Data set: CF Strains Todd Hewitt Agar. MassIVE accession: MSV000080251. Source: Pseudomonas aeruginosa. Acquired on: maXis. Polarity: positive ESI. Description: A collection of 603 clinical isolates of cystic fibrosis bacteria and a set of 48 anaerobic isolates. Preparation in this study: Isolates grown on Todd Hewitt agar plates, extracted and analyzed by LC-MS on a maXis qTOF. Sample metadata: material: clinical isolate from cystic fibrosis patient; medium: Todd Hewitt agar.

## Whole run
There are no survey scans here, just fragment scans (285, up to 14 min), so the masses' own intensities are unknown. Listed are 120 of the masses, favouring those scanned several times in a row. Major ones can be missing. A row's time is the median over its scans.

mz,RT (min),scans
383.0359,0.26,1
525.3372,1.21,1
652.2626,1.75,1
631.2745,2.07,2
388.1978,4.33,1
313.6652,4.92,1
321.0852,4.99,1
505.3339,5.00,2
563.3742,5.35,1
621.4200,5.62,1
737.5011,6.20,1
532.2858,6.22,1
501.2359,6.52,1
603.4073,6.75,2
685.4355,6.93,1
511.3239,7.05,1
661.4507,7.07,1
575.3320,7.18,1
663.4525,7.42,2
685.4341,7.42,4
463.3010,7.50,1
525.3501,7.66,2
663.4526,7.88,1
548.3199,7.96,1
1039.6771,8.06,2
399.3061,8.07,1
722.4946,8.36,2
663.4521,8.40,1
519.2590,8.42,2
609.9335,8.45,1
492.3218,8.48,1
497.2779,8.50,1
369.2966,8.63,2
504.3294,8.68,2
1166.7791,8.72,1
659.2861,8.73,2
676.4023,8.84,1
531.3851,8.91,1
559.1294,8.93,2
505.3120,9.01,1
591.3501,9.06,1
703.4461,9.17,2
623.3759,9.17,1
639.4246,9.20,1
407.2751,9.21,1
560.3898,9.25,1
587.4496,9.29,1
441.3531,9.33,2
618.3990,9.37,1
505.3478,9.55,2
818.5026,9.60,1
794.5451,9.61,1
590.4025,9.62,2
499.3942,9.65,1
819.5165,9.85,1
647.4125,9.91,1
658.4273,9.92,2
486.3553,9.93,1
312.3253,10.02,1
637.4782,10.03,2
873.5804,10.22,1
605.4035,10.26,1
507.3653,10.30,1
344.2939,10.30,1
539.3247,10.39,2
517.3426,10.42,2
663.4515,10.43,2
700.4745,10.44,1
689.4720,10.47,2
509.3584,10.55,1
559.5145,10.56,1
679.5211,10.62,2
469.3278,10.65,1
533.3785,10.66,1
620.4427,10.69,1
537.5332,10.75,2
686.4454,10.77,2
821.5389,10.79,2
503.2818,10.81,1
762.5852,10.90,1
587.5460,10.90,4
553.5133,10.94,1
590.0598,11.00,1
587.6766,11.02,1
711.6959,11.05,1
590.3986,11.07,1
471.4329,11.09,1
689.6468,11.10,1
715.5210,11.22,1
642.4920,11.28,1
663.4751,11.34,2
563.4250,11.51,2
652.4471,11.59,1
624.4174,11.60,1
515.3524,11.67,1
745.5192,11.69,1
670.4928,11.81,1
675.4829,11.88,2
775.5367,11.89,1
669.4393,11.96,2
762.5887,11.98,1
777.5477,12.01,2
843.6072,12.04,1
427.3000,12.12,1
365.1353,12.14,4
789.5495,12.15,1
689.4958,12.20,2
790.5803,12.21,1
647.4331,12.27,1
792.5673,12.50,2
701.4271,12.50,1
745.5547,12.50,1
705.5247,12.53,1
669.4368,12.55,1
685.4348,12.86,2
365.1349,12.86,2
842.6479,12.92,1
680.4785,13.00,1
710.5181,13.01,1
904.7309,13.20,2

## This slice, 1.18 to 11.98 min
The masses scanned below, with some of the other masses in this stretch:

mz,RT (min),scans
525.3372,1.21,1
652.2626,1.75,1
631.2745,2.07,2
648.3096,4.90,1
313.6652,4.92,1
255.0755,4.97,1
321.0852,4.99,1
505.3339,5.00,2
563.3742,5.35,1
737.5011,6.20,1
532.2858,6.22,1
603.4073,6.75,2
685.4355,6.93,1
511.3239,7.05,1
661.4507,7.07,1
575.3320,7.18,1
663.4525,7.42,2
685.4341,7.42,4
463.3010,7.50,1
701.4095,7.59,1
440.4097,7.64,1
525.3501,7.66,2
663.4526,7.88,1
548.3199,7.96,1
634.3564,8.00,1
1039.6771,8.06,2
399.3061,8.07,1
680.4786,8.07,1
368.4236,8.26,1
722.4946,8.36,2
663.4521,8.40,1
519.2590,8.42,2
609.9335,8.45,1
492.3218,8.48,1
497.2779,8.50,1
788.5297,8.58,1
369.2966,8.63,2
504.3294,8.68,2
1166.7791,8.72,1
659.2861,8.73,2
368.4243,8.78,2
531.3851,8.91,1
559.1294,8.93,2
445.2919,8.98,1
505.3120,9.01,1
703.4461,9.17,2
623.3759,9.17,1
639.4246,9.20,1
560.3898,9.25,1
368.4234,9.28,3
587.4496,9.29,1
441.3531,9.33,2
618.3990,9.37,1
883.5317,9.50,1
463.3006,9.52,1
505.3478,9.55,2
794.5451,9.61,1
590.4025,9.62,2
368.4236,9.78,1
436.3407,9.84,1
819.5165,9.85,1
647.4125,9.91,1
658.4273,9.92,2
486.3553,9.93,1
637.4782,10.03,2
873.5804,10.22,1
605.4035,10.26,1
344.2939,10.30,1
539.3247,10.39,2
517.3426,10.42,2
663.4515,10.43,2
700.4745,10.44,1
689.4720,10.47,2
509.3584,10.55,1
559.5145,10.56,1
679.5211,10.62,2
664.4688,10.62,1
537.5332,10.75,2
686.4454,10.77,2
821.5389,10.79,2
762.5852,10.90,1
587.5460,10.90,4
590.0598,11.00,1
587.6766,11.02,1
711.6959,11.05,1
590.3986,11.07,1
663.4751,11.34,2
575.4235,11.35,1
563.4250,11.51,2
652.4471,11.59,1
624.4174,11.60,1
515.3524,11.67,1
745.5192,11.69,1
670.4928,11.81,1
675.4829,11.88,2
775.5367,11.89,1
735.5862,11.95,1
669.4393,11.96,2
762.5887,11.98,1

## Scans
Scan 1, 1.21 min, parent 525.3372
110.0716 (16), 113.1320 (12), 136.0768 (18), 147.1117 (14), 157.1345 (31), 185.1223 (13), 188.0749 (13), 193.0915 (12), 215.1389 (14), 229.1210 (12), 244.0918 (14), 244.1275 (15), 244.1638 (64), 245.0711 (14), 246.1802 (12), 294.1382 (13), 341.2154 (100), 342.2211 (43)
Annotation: Small ions: 147.1117 C6H15N2O2+, 113.1320 C8H17+.

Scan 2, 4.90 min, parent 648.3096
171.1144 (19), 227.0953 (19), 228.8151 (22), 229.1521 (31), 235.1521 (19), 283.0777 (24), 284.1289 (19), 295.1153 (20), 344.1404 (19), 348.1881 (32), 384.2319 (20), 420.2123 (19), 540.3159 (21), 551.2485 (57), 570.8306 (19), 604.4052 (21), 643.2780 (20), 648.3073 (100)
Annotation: Ion C31H43N7NaO7+, likely [M+Na]+ of C31H43N7O7; structure open. This ion alone may not settle the call. Confidence 0.72.

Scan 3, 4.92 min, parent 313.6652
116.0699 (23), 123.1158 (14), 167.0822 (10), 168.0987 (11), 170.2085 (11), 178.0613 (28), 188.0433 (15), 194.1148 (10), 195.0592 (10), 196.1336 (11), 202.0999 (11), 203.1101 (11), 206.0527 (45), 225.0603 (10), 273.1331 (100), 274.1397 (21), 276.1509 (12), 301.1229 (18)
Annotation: Unassigned.

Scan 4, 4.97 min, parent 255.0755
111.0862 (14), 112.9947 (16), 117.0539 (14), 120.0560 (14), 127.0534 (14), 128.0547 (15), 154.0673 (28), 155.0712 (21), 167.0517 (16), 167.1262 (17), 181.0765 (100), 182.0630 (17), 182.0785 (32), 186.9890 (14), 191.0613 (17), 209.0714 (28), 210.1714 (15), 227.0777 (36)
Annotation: Best ion formula, uncertain: C14H11N2O3+. Some main peaks are unassigned, so the spectrum may be mixed.

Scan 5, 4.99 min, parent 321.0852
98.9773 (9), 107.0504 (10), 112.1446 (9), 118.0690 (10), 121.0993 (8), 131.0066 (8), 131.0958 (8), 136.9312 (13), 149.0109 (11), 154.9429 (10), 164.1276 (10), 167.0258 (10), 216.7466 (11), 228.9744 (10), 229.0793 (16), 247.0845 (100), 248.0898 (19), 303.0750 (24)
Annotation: Precursor loses H2O to 303.0750, C2H2O3 to 247.0845.

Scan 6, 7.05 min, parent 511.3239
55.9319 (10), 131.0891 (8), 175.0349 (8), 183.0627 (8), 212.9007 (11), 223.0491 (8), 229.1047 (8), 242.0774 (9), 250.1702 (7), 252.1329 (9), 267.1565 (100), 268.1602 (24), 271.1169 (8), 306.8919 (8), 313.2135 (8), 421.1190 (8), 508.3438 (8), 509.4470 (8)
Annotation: Unknown.

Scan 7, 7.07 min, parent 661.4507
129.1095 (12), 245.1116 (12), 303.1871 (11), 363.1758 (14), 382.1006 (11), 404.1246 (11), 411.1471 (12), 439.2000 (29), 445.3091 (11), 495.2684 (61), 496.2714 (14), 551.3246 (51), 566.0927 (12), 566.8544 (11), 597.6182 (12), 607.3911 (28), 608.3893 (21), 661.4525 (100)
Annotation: Unknown.

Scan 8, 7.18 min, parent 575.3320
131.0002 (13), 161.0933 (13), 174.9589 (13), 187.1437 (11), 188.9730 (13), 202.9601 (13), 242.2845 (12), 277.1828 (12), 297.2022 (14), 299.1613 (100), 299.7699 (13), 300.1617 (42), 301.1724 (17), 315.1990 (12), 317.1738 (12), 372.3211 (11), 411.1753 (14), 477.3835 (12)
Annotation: Unassigned.

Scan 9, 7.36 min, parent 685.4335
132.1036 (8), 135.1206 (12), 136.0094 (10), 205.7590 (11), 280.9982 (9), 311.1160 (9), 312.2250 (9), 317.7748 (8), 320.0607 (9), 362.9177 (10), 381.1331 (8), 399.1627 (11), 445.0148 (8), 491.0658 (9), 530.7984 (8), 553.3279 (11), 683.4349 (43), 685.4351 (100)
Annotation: Ion formula C42H63NaO4P+; adduct and structure open. This ion alone may not settle the call.

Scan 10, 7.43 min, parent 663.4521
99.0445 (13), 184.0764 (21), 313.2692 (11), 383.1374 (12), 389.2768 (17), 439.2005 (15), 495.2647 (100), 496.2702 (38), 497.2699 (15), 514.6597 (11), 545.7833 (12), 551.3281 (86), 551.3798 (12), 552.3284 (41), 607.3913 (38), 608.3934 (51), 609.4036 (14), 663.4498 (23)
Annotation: [M+H]+ of C42H63O4P; best candidate, uncertain: Tris(2,4-di-tert-butylphenyl)phosphate, CC(C)(C)c1ccc(OP(=O)(Oc2ccc(C(C)(C)C)cc2C(C)(C)C)Oc2ccc(C(C)(C)C)cc2C(C)(C)C)c(C(C)(C)C)c1. Confidence 0.52. Class: Organic phosphoric acids and derivatives.
Fragment ions: 663.4498: precursor; 609.4036: C38H58O4P+; 607.3913: C38H56O4P+; 551.3281: C34H48O4P+; 495.2647: C30H40O4P+; 439.2005: C26H32O4P+; 383.1374: C22H24O4P+
Candidates for C42H63O4P [M+H]+, with the chance of each: Tris(2,4-di-tert-butylphenyl)phosphate, CC(C)(C)c1ccc(OP(=O)(Oc2ccc(C(C)(C)C)cc2C(C)(C)C)Oc2ccc(C(C)(C)C)cc2C(C)(C)C)c(C(C)(C)C)c1: 0.52; tris(2,6-ditert-butylphenyl) phosphate, CC(C)(C)c1cccc(C(C)(C)C)c1OP(=O)(Oc1c(C(C)(C)C)cccc1C(C)(C)C)Oc1c(C(C)(C)C)cccc1C(C)(C)C: 0.05; tris(2,5-ditert-butylphenyl) phosphate, CC(C)(C)c1ccc(C(C)(C)C)c(OP(=O)(Oc2cc(C(C)(C)C)ccc2C(C)(C)C)Oc2cc(C(C)(C)C)ccc2C(C)(C)C)c1: 0.03; other: 0.40

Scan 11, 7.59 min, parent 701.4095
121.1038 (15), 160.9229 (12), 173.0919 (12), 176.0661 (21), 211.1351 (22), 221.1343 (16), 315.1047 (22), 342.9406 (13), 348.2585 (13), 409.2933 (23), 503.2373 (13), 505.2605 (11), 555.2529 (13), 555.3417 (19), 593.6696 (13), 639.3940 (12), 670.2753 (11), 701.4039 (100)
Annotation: Best ion formula, uncertain: C34H62NaO13+. A better scan would help confirm this.

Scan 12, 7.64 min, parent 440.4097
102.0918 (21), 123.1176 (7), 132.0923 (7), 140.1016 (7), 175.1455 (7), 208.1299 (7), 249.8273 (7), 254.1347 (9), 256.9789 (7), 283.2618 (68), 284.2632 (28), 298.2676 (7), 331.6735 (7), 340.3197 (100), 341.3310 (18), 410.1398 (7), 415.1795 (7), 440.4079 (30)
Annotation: Best ion formula, uncertain: C27H54NO3+. Confidence 0.61.
Fragment ions: 440.4079: precursor; 340.3197: C21H42NO2+; 283.2618: C18H35O2+; 123.1176: C9H15+; 102.0918: C5H12NO+

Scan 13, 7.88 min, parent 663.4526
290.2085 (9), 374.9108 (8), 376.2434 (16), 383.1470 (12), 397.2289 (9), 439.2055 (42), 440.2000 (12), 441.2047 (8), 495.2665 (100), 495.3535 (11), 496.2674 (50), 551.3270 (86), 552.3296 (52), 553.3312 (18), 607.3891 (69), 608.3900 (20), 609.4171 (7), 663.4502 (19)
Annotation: [M+H]+ of C42H63O4P; best candidate, uncertain: Tris(2,4-di-tert-butylphenyl)phosphate, CC(C)(C)c1ccc(OP(=O)(Oc2ccc(C(C)(C)C)cc2C(C)(C)C)Oc2ccc(C(C)(C)C)cc2C(C)(C)C)c(C(C)(C)C)c1. Confidence 0.56. Class: Organic phosphoric acids and derivatives.
Fragment ions: 663.4502: precursor; 607.3891: C38H56O4P+; 551.3270: C34H48O4P+; 495.2665: C30H40O4P+; 439.2055: C26H32O4P+
Candidates for C42H63O4P [M+H]+, with the chance of each: Tris(2,4-di-tert-butylphenyl)phosphate, CC(C)(C)c1ccc(OP(=O)(Oc2ccc(C(C)(C)C)cc2C(C)(C)C)Oc2ccc(C(C)(C)C)cc2C(C)(C)C)c(C(C)(C)C)c1: 0.56; other: 0.44

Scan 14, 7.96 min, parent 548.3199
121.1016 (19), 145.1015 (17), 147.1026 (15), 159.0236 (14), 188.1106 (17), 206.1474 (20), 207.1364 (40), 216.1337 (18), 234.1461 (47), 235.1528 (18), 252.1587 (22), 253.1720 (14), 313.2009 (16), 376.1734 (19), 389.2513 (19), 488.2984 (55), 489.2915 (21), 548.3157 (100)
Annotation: Precursor loses C2H4O2 to 488.2984. Small ions: 145.1015 C11H13+, 121.1016 C9H13+.

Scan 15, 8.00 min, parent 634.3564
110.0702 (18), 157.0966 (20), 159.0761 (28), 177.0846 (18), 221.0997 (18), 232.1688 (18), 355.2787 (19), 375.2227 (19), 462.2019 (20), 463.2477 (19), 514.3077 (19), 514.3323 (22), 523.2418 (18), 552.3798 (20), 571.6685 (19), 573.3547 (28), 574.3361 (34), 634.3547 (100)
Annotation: Best ion formula, uncertain: C30H48N7O8+. This spectrum alone may not be enough to confirm it. Confidence 0.66.
Fragment ions: 634.3547: precursor; 574.3361: C28H44N7O6+; 375.2227: C16H31N4O6+; 355.2787: C17H35N6O2+; 232.1688: C15H22NO+; 159.0761: C6H11N2O3+; 157.0966: C7H13N2O2+; 110.0702: C5H8N3+

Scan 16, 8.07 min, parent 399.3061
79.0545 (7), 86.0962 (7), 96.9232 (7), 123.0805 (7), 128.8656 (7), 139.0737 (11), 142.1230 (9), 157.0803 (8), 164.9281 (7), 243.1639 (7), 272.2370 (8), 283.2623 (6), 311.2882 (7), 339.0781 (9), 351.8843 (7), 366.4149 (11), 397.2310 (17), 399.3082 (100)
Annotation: Small ions: 142.1230 C8H16NO+, 86.0962 C5H12N+, 79.0545 C6H7+.

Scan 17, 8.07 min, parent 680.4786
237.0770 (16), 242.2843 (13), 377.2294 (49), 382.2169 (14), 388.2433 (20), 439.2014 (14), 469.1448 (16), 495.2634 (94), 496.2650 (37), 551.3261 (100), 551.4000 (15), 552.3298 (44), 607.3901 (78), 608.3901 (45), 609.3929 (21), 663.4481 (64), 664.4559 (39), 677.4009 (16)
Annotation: Likely Tris(2,4-di-tert-butylphenyl)phosphate, CC(C)(C)c1ccc(OP(=O)(Oc2ccc(C(C)(C)C)cc2C(C)(C)C)Oc2ccc(C(C)(C)C)cc2C(C)(C)C)c(C(C)(C)C)c1 (C42H63O4P, [M+NH4]+). Confidence 0.79. Class: Organic phosphoric acids and derivatives.
Fragment ions: 663.4481: C42H64O4P+; 607.3901: C38H56O4P+; 551.3261: C34H48O4P+; 495.2634: C30H40O4P+; 439.2014: C26H32O4P+; 242.2843: C16H36N+
Candidates for C42H63O4P [M+NH4]+, with the chance of each: Tris(2,4-di-tert-butylphenyl)phosphate, CC(C)(C)c1ccc(OP(=O)(Oc2ccc(C(C)(C)C)cc2C(C)(C)C)Oc2ccc(C(C)(C)C)cc2C(C)(C)C)c(C(C)(C)C)c1: 0.79; other: 0.21

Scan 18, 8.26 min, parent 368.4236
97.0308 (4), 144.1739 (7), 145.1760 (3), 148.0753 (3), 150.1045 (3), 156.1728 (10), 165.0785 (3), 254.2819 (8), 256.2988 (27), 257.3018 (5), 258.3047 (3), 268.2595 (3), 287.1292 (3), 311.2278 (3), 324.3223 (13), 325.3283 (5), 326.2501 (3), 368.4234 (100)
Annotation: Ion C25H54N+, likely [M]+ of C25H54N; structure open.

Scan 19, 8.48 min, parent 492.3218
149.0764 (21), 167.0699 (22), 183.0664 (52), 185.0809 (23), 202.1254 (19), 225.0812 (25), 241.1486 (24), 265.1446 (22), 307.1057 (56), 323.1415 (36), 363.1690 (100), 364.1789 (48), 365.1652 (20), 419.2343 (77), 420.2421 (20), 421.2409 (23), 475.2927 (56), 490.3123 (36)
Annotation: Best ion formula, uncertain: C30H42N3O3+. A better scan would help confirm this. Confidence 0.72.
Fragment ions: 475.2927: C30H39N2O3+; 419.2343: C26H31N2O3+; 363.1690: C22H23N2O3+; 307.1057: C18H15N2O3+; 167.0699: C9H11O3+

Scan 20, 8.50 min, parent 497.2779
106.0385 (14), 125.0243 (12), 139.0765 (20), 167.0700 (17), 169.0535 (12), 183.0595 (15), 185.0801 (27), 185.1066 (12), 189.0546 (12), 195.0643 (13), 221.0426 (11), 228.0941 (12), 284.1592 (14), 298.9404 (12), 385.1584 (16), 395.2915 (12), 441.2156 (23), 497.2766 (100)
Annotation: Best ion formula, uncertain: C28H43NaO4P+. This ion alone may not settle the call.

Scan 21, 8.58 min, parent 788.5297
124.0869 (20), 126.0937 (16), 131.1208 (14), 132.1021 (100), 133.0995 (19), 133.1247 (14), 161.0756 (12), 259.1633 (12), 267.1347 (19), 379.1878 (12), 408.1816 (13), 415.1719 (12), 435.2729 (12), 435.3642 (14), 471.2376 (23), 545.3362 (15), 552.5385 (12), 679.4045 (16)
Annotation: Best ion formula, uncertain: C45H74NO10+. Confidence 0.59.
Fragment ions: 471.2376: C27H35O7+; 435.2729: C25H39O6+; 415.1719: C23H27O7+; 379.1878: C24H27O4+; 133.0995: C10H13+; 132.1021: C6H14NO2+

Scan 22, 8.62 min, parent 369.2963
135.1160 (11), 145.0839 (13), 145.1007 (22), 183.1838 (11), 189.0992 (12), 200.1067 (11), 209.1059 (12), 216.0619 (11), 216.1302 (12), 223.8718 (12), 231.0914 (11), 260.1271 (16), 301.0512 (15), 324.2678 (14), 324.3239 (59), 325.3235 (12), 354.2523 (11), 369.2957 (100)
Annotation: Small ions: 145.1007 C11H13+.

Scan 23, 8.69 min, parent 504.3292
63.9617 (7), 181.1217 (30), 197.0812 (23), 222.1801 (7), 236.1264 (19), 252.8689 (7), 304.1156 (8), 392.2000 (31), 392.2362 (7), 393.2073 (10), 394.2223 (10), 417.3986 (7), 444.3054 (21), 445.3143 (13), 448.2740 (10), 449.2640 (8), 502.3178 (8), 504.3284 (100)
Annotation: Precursor loses C2H4O2 to 444.3054.

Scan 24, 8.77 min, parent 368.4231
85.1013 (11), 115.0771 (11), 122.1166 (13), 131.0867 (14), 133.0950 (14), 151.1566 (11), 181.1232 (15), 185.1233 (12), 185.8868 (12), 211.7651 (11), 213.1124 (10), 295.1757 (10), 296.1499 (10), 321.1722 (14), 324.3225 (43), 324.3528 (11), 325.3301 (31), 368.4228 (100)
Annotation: Best ion formula, uncertain: C25H54N+. A better scan would help confirm this. Some main peaks are unassigned, so the spectrum may be mixed.

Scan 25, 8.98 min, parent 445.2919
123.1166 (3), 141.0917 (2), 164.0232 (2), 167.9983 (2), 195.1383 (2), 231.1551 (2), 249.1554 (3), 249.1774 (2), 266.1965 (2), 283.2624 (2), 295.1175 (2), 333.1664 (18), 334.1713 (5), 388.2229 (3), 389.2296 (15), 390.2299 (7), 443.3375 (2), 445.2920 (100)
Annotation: Precursor loses C4H8 to 389.2296. Small ions: 141.0917 C8H13O2+, 123.1166 C9H15+.

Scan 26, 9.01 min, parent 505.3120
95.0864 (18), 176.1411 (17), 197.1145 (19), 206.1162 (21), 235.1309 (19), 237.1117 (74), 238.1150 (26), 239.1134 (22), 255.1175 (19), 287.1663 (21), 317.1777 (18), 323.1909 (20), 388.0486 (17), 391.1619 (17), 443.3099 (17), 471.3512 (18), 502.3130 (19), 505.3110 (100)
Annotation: Small ions: 95.0864 C7H11+.

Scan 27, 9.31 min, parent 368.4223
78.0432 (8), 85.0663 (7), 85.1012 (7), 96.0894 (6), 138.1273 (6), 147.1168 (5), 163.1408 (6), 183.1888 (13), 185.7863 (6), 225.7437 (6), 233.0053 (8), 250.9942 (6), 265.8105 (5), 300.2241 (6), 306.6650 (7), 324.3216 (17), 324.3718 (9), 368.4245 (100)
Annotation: Best ion formula, uncertain: C25H54N+. A better scan would help confirm this.

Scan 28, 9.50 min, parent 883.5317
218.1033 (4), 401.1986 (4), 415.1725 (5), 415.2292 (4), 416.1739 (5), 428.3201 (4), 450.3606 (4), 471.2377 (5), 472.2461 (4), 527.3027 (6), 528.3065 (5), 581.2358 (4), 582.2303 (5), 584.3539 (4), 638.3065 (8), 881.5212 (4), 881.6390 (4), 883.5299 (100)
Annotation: Best ion formula, uncertain: C45H81NaO13P+. This ion alone may not settle the call. Confidence 0.65.

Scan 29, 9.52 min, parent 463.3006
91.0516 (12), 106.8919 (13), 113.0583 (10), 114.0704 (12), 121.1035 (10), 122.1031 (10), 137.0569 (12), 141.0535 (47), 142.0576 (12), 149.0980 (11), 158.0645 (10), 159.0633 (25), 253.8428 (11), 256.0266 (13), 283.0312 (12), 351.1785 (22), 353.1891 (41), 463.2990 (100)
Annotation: Unassigned.

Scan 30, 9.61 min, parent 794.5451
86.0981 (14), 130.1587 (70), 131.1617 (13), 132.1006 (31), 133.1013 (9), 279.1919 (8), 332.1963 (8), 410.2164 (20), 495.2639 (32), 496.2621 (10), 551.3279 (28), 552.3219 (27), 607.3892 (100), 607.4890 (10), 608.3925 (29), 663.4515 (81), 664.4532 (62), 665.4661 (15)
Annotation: Small ions: 130.1587 C8H20N+.

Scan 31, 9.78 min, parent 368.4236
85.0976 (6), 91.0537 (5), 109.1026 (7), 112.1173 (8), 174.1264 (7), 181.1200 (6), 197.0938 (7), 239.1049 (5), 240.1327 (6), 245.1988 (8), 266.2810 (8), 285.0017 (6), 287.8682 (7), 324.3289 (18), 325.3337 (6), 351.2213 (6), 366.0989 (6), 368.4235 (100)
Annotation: Best ion formula, uncertain: C25H54N+. A better scan would help confirm this.

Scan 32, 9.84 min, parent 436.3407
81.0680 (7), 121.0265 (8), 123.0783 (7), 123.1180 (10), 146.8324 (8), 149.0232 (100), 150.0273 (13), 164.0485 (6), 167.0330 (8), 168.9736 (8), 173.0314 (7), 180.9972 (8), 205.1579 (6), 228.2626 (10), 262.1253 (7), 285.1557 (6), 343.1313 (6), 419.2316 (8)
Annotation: Best ion formula, uncertain: C26H46NO4+. Confidence 0.82. Class: Benzene and substituted derivatives.
Fragment ions: 205.1579: C14H21O+; 167.0330: C8H7O4+; 149.0232: C8H5O3+

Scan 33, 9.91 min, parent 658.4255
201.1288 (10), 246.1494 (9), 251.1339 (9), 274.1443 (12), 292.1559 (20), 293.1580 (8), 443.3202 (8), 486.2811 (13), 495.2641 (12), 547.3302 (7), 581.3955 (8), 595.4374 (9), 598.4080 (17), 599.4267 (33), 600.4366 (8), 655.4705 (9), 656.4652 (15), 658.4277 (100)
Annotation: Unknown.

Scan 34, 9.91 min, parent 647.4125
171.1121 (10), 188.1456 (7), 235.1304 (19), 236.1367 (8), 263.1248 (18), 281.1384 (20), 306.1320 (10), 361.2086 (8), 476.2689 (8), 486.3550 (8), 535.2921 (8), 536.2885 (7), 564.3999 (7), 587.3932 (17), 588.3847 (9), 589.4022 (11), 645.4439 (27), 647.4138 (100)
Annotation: Precursor loses C2H4O2 to 587.3932.

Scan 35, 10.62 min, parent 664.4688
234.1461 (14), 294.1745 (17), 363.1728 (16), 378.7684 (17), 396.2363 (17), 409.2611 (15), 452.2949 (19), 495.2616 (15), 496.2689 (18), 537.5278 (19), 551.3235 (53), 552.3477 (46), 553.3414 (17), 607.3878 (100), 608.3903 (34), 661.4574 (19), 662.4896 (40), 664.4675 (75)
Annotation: No confident match or formula.

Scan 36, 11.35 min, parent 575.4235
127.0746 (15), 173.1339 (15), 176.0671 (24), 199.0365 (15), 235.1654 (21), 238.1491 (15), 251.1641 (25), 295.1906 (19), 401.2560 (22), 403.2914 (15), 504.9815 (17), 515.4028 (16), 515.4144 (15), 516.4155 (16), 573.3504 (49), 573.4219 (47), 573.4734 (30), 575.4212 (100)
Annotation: Precursor loses C2H4O2 to 515.4028.

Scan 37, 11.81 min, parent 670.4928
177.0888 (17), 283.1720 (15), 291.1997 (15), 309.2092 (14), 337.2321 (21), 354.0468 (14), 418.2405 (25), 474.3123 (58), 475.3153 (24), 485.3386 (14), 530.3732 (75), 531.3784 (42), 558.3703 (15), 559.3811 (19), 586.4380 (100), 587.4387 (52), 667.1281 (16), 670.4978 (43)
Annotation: No annotation.

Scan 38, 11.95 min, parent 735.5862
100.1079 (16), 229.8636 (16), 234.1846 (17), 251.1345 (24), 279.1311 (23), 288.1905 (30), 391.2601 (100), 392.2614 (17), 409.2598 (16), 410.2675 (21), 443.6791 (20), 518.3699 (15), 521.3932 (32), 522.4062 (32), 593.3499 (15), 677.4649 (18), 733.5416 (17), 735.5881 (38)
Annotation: Candidate ion formulas, none certain: C43H79N2O7+ 0.13.

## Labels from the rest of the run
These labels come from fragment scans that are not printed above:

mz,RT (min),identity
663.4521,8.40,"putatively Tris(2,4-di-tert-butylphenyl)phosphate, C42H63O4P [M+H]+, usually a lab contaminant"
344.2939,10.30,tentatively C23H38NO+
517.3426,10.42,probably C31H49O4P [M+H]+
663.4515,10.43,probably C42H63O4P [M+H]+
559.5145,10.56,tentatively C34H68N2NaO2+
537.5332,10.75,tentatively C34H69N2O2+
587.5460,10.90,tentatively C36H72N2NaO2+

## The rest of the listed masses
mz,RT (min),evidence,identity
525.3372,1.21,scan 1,no label
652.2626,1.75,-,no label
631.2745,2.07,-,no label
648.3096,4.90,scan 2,probably C31H43N7O7 [M+Na]+
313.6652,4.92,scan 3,no label
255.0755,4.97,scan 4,tentatively C14H11N2O3+ (the spectrum may be mixed)
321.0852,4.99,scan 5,no label
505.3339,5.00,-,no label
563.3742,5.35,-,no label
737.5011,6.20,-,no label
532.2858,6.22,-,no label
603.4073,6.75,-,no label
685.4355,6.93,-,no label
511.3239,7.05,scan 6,no label
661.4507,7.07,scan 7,no label
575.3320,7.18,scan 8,no label
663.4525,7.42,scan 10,"tentatively Tris(2,4-di-tert-butylphenyl)phosphate, C42H63O4P [M+H]+, usually a lab contaminant"
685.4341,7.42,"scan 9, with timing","probably [M+Na]+ of the molecule that gives 663.4525 (tentatively Tris(2,4-di-tert-butylphenyl)phosphate), usually a lab contaminant"
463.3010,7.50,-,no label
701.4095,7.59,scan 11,tentatively C34H62NaO13+
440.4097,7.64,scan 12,tentatively C27H54NO3+
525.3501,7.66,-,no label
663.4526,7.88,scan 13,"tentatively Tris(2,4-di-tert-butylphenyl)phosphate, C42H63O4P [M+H]+, usually a lab contaminant"
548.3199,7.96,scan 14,no label
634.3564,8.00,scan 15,tentatively C30H48N7O8+
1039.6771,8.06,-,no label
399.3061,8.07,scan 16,no label
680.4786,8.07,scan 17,"likely Tris(2,4-di-tert-butylphenyl)phosphate, C42H63O4P [M+NH4]+, usually a lab contaminant"
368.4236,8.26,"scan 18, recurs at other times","probably C25H54N [M]+ (perhaps background, or a peak's tail)"
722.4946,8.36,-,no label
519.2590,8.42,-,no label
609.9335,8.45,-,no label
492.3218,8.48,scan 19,tentatively C30H42N3O3+
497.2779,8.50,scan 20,tentatively C28H43NaO4P+
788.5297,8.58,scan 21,tentatively C45H74NO10+
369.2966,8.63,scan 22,no label
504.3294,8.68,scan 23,no label
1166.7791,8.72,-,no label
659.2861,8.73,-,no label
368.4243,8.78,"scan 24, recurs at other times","tentatively C25H54N+ (the spectrum may be mixed) (perhaps background, or a peak's tail)"
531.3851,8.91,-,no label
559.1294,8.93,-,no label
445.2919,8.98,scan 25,no label
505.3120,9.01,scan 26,no label
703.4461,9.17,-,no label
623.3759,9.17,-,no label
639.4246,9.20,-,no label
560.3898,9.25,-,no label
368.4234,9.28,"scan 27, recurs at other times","tentatively C25H54N+ (perhaps background, or a peak's tail)"
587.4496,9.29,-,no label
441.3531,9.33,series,"likely an ethoxylated polymer, one of a series 44.026 Da apart in neutral mass"
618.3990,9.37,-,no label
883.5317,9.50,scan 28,tentatively C45H81NaO13P+
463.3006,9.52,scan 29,no label
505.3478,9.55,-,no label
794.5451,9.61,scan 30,no label
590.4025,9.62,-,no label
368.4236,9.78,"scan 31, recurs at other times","tentatively C25H54N+ (perhaps background, or a peak's tail)"
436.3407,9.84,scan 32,tentatively C26H46NO4+
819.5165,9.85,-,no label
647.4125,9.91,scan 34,no label
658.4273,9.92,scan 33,no label
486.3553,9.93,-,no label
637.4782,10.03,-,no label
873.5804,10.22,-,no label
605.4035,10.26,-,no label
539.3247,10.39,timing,probably [M+Na]+ of the molecule that gives 517.3426 (C31H49O4P)
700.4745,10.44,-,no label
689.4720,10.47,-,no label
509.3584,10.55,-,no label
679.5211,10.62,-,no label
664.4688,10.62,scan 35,no label
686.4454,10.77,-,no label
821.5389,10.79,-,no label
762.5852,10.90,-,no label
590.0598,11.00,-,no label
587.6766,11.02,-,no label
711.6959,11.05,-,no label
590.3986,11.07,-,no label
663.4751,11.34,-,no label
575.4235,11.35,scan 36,no label
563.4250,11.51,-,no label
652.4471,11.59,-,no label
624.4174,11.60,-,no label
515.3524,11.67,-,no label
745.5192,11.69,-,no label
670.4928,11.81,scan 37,no label
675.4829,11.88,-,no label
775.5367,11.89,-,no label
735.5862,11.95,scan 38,no label
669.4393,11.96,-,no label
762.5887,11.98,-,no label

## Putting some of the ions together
- At 7.42 min, 2 masses probably come from one molecule, tentatively Tris(2,4-di-tert-butylphenyl)phosphate (C42H63O4P), usually a lab contaminant: 663.4525 [M+H]+ and 685.4341 [M+Na]+.
- At 10.42 min, 2 masses probably come from one molecule, C31H49O4P: 517.3426 [M+H]+ and 539.3247 [M+Na]+.